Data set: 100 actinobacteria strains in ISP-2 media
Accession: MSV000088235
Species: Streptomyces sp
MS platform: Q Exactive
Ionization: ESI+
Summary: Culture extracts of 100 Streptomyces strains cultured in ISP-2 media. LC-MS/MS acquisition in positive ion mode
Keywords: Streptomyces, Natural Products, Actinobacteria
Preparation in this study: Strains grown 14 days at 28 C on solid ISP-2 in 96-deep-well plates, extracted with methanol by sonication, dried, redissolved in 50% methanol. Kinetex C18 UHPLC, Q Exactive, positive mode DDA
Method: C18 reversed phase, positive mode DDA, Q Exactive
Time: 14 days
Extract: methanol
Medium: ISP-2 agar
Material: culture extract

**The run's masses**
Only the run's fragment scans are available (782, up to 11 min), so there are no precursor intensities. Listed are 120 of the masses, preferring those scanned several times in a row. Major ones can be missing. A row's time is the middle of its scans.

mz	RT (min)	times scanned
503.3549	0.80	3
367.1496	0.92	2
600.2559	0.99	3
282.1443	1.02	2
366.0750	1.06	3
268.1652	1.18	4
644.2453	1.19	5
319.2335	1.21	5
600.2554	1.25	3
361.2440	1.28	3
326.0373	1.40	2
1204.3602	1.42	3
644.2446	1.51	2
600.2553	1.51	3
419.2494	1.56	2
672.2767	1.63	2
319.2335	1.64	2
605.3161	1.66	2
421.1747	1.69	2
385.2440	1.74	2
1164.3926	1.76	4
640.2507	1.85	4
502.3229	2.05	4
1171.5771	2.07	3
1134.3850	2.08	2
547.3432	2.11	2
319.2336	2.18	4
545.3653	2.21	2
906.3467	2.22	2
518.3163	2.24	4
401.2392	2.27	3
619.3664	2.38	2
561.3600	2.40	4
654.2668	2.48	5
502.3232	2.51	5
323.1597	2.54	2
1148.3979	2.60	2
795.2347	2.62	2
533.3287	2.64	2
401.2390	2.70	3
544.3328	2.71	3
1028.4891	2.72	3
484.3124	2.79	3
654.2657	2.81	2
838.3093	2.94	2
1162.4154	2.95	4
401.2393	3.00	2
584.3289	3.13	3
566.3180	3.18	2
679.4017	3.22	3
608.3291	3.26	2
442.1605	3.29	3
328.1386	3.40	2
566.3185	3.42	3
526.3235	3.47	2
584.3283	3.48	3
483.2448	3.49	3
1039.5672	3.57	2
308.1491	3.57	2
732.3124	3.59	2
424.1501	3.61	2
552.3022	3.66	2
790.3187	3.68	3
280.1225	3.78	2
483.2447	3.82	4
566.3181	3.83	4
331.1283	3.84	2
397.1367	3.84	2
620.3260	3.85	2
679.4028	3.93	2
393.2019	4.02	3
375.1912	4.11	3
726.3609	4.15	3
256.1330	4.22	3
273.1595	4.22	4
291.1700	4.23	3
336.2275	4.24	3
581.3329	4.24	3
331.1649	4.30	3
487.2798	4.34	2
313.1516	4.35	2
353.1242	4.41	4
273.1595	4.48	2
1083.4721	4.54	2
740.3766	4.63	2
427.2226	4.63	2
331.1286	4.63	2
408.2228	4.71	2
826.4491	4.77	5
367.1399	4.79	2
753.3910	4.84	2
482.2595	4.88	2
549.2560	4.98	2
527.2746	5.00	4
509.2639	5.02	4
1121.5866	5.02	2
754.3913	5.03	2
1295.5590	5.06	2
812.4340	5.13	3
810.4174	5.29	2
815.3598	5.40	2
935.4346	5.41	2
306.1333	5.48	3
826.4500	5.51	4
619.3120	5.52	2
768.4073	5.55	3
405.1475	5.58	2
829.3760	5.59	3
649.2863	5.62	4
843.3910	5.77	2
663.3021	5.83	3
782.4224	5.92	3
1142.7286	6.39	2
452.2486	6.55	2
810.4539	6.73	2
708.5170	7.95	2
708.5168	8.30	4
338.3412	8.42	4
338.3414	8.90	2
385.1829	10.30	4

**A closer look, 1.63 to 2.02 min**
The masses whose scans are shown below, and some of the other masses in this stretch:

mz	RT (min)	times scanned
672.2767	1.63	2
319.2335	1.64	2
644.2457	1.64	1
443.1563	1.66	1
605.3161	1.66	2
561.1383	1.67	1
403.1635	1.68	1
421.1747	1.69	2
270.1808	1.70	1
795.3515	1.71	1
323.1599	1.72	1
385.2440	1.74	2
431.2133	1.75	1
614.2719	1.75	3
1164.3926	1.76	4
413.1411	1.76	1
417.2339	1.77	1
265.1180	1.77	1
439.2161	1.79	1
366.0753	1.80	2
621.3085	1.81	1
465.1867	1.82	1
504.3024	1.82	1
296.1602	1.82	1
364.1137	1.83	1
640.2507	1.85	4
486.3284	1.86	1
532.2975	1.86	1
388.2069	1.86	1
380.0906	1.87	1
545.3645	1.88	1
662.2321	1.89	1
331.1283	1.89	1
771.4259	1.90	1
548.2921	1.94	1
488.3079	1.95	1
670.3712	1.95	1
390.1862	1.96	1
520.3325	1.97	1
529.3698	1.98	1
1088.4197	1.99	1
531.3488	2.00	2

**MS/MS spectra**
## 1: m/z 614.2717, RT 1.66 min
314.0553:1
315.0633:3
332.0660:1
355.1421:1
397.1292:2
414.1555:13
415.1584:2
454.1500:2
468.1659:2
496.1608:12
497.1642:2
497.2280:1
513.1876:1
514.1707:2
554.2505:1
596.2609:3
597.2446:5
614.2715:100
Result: Mass differences fit NH3 to 597.2446, H2O to 596.2609.

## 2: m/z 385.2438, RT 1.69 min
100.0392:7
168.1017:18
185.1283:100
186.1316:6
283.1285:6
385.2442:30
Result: Fragment formulas: 283.1285 C13H19N2O5+, 185.1283 C9H17N2O2+, 168.1017 C9H14NO2+, 100.0392 C4H6NO2+. C18H33N4O5+; most likely C18H32N4O5 as [M+H]+. No structure assigned.

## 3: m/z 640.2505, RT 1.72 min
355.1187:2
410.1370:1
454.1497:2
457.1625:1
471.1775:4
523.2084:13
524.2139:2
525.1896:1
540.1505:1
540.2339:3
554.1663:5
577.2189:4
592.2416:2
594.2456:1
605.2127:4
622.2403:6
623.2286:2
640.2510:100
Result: Candidate ion formulas, none certain: C33H42N3O6S2+ 0.30; C32H38N3O11+ 0.25. Mass differences fit H2O to 622.2403, H2O + NH3 to 605.2127, CH2O2 to 594.2456.

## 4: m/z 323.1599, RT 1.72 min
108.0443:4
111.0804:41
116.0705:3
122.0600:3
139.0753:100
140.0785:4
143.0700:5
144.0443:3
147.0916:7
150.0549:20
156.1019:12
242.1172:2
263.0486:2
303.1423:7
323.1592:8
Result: Fragments: 156.1019 C8H14NO2+, 150.0549 C8H8NO2+, 147.0916 C9H11N2+, 143.0700 C7H11O3+, 139.0753 C8H11O2+, 111.0804 C7H11O+. C16H23N2O5+; most likely C16H22N2O5 as [M+H]+. No structure assigned.

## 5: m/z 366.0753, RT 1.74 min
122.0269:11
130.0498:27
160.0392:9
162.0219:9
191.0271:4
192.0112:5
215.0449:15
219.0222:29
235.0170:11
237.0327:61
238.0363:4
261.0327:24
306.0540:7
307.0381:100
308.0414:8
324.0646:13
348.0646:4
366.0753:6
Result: Fragments: 307.0381 C13H11N2O5S+, 237.0327 C10H9N2O3S+, 219.0222 C10H7N2O2S+, 130.0498 C5H8NO3+. C15H16N3O6S+; most likely C15H15N3O6S as [M+H]+. No structure assigned.

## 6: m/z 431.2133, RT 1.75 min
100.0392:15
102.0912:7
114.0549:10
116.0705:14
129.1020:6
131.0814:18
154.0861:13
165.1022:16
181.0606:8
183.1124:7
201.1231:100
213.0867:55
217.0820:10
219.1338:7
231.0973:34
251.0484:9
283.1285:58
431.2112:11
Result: Best ion formula, uncertain: C18H31N4O8+.

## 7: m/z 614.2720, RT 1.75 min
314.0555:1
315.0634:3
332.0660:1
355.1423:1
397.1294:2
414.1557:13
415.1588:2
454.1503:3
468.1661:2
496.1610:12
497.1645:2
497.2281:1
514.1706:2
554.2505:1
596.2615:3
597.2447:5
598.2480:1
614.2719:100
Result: Mass differences fit NH3 to 597.2447, H2O to 596.2615.

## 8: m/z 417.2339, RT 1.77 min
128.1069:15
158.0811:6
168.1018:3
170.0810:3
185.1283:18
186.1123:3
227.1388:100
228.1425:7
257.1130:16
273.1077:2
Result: C18H33N4O7+; most likely C18H32N4O7 as [M+H]+. No structure assigned. A better scan would help confirm this.

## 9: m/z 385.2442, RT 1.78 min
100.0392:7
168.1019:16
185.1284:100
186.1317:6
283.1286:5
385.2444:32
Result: C18H33N4O5+; most likely C18H32N4O5 as [M+H]+. No structure assigned.

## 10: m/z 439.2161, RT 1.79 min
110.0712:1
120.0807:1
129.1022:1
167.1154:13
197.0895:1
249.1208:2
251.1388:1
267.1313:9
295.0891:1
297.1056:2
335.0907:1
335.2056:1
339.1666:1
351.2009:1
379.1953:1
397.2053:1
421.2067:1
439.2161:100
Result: Elutes with scan 8, and the two masses fit one molecule, C18H32N4O7, as [M+H]+ there and [M+Na]+ here. The ion is then C18H32N4NaO7+.

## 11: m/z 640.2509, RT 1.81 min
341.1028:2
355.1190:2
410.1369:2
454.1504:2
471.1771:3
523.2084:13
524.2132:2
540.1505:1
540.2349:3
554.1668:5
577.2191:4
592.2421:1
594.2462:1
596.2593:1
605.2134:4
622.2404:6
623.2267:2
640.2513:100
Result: Mass differences fit H2O to 622.2404, H2O + NH3 to 605.2134, CH2O2 to 594.2462.

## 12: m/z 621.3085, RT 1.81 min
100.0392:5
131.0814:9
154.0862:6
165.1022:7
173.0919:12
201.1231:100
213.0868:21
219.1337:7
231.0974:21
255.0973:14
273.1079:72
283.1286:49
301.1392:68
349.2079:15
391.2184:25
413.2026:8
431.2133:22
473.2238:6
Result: Fragment formulas: 391.2184 C16H31N4O7+, 301.1392 C13H21N2O6+, 283.1286 C13H19N2O5+, 273.1079 C11H17N2O6+. C25H45N6O12+; most likely C25H44N6O12 as [M+H]+. No structure assigned. Class: Carboxylic acids and derivatives.

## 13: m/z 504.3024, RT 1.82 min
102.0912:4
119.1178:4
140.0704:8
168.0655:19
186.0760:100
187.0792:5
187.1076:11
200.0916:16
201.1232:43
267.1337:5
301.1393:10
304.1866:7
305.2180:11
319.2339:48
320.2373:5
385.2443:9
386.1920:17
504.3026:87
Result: Fragments with one fitting formula: 168.0655 C8H10NO3+, 140.0704 C7H10NO2+.

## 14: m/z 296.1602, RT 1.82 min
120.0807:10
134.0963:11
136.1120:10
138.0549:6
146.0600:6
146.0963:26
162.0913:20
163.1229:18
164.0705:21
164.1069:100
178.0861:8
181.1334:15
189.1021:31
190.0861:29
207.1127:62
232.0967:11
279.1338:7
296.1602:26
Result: Fragment formulas: 207.1127 C11H15N2O2+, 190.0861 C11H12NO2+, 189.1021 C11H13N2O+, 164.1069 C10H14NO+. C14H22N3O4+; most likely C14H21N3O4 as [M+H]+. No structure assigned.

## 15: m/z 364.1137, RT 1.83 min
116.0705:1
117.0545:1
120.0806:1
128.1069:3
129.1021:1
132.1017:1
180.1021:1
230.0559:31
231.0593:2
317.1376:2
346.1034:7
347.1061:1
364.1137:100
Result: Fragment formulas: 346.1034 C16H16N3O6+, 230.0559 C11H8N3O3+. Likely 7,8-Didemethyl-8-hydroxy-5-deazariboflavin, O=c1nc2n(CC(O)C(O)C(O)CO)c3cc(O)ccc3cc-2c(=O)[nH]1 (C16H17N3O7, [M+H]+).
Candidates for C16H17N3O7 [M+H]+, with the chance of each: 7,8-Didemethyl-8-hydroxy-5-deazariboflavin, O=c1nc2n(CC(O)C(O)C(O)CO)c3cc(O)ccc3cc-2c(=O)[nH]1 (0.79); other (0.21)

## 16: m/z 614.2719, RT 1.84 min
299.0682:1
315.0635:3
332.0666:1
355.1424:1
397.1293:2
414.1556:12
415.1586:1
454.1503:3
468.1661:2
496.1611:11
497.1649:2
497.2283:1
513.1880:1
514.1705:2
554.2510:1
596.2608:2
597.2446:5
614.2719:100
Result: Mass differences fit NH3 to 597.2446, H2O to 596.2608.

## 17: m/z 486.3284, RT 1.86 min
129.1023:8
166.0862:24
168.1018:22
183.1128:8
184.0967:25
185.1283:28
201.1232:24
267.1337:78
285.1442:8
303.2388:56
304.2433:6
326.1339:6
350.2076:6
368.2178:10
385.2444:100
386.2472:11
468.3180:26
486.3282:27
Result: C23H44N5O6+; most likely C23H43N5O6 as [M+H]+. No structure assigned. A better scan would help confirm this.
Candidates for C23H43N5O6 [M+H]+, with the chance of each: CC(C)C(NC(=O)CCC(=O)NCCCCCNC(=O)CCC(=O)NCCCCCN)C(=O)O (in silico) (0.14); other (0.86)

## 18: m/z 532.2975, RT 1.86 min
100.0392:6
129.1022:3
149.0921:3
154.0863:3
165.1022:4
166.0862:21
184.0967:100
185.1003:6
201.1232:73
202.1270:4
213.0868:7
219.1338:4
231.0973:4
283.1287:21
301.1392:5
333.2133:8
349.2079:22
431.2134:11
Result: Fragments with one fitting formula: 166.0862 C9H12NO2+, 100.0392 C4H6NO2+.

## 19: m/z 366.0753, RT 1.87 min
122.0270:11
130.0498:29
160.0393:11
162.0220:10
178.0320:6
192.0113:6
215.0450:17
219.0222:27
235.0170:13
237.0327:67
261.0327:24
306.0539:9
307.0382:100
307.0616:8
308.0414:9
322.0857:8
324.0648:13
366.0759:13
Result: Assigned product ions: 307.0382 C13H11N2O5S+, 237.0327 C10H9N2O3S+, 130.0498 C5H8NO3+. C15H16N3O6S+; most likely C15H15N3O6S as [M+H]+. No structure assigned.

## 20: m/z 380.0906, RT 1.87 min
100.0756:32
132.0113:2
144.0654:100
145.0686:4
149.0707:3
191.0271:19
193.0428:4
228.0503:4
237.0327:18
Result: Best formula C16H17N3O6S as [M+H]+; not identified further.

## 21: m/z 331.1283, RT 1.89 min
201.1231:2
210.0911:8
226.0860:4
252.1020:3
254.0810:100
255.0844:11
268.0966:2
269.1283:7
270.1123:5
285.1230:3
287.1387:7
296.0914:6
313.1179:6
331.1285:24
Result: Peaks explained: 313.1179 C17H17N2O4+, 296.0914 C17H14NO4+, 287.1387 C16H19N2O3+, 269.1283 C16H17N2O2+, 254.0810 C15H12NO3+, 210.0911 C14H12NO+. Best ion formula, uncertain: C17H19N2O5+.

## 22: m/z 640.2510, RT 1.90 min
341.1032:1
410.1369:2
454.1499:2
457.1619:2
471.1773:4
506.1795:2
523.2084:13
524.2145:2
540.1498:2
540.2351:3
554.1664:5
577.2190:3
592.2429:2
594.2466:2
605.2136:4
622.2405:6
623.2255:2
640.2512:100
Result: Mass differences fit NH3 to 623.2255, H2O to 622.2405, H2O + NH3 to 605.2136, CH2O2 to 594.2466.

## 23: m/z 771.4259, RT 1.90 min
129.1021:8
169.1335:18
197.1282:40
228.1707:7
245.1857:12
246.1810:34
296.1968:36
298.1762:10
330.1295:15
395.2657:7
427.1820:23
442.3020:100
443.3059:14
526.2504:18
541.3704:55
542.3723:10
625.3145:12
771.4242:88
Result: Fragments with one fitting formula: 169.1335 C9H17N2O+, 129.1021 C6H13N2O+.

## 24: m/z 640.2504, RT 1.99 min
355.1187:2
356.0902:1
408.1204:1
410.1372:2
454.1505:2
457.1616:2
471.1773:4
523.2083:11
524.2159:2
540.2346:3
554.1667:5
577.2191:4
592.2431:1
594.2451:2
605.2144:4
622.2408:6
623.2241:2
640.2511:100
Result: Candidate ion formulas, none certain: C33H42N3O6S2+ 0.18. Mass differences fit NH3 to 623.2241, H2O to 622.2408, H2O + NH3 to 605.2144, CH2O2 to 594.2451.

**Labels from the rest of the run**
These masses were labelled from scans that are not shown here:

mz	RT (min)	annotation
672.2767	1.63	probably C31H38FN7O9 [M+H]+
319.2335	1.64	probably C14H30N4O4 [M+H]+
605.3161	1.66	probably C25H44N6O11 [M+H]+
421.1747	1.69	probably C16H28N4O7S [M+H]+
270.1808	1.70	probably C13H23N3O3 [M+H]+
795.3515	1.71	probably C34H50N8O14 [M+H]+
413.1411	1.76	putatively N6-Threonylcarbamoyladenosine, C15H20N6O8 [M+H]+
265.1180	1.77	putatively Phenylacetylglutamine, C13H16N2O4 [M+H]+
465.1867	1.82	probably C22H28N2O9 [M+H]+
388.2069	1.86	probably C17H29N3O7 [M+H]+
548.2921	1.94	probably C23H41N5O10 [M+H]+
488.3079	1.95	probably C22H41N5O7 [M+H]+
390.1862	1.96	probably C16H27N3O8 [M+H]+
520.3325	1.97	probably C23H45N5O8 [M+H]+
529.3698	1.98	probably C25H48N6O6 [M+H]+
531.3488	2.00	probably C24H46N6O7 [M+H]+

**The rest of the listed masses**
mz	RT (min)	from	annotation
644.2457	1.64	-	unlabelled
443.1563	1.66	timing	probably [M+Na]+ of the molecule that gives 421.1747 (C16H28N4O7S)
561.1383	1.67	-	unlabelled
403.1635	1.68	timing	probably [M+H-H2O]+ of the molecule that gives 421.1747 (C16H28N4O7S)
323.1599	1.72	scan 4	probably C16H22N2O5 [M+H]+
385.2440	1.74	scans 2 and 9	probably C18H32N4O5 [M+H]+
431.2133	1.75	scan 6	tentatively C18H31N4O8+
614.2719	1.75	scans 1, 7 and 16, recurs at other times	unlabelled (perhaps background, or a peak's tail)
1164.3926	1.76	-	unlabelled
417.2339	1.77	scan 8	probably C18H32N4O7 [M+H]+
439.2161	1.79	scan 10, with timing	probably [M+Na]+ of the molecule that gives 417.2339 (C18H32N4O7)
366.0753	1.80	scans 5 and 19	probably C15H15N3O6S [M+H]+
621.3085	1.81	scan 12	probably C25H44N6O12 [M+H]+
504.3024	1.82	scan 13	unlabelled
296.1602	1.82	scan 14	probably C14H21N3O4 [M+H]+
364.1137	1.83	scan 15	likely 7,8-Didemethyl-8-hydroxy-5-deazariboflavin, C16H17N3O7 [M+H]+
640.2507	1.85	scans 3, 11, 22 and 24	unlabelled
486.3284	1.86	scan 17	probably C23H43N5O6 [M+H]+
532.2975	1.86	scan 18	unlabelled
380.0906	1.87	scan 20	probably C16H17N3O6S [M+H]+
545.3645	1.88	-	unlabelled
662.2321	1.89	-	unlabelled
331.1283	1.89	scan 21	tentatively C17H19N2O5+
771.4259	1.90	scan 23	unlabelled
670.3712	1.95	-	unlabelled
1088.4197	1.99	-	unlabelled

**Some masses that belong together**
- At 1.69 min, 3 masses probably come from one molecule, C16H28N4O7S: 421.1747 [M+H]+, 443.1563 [M+Na]+ and 403.1635 [M+H-H2O]+.
- At 1.77 min, 2 masses probably come from one molecule, C18H32N4O7: 417.2339 [M+H]+ and 439.2161 [M+Na]+.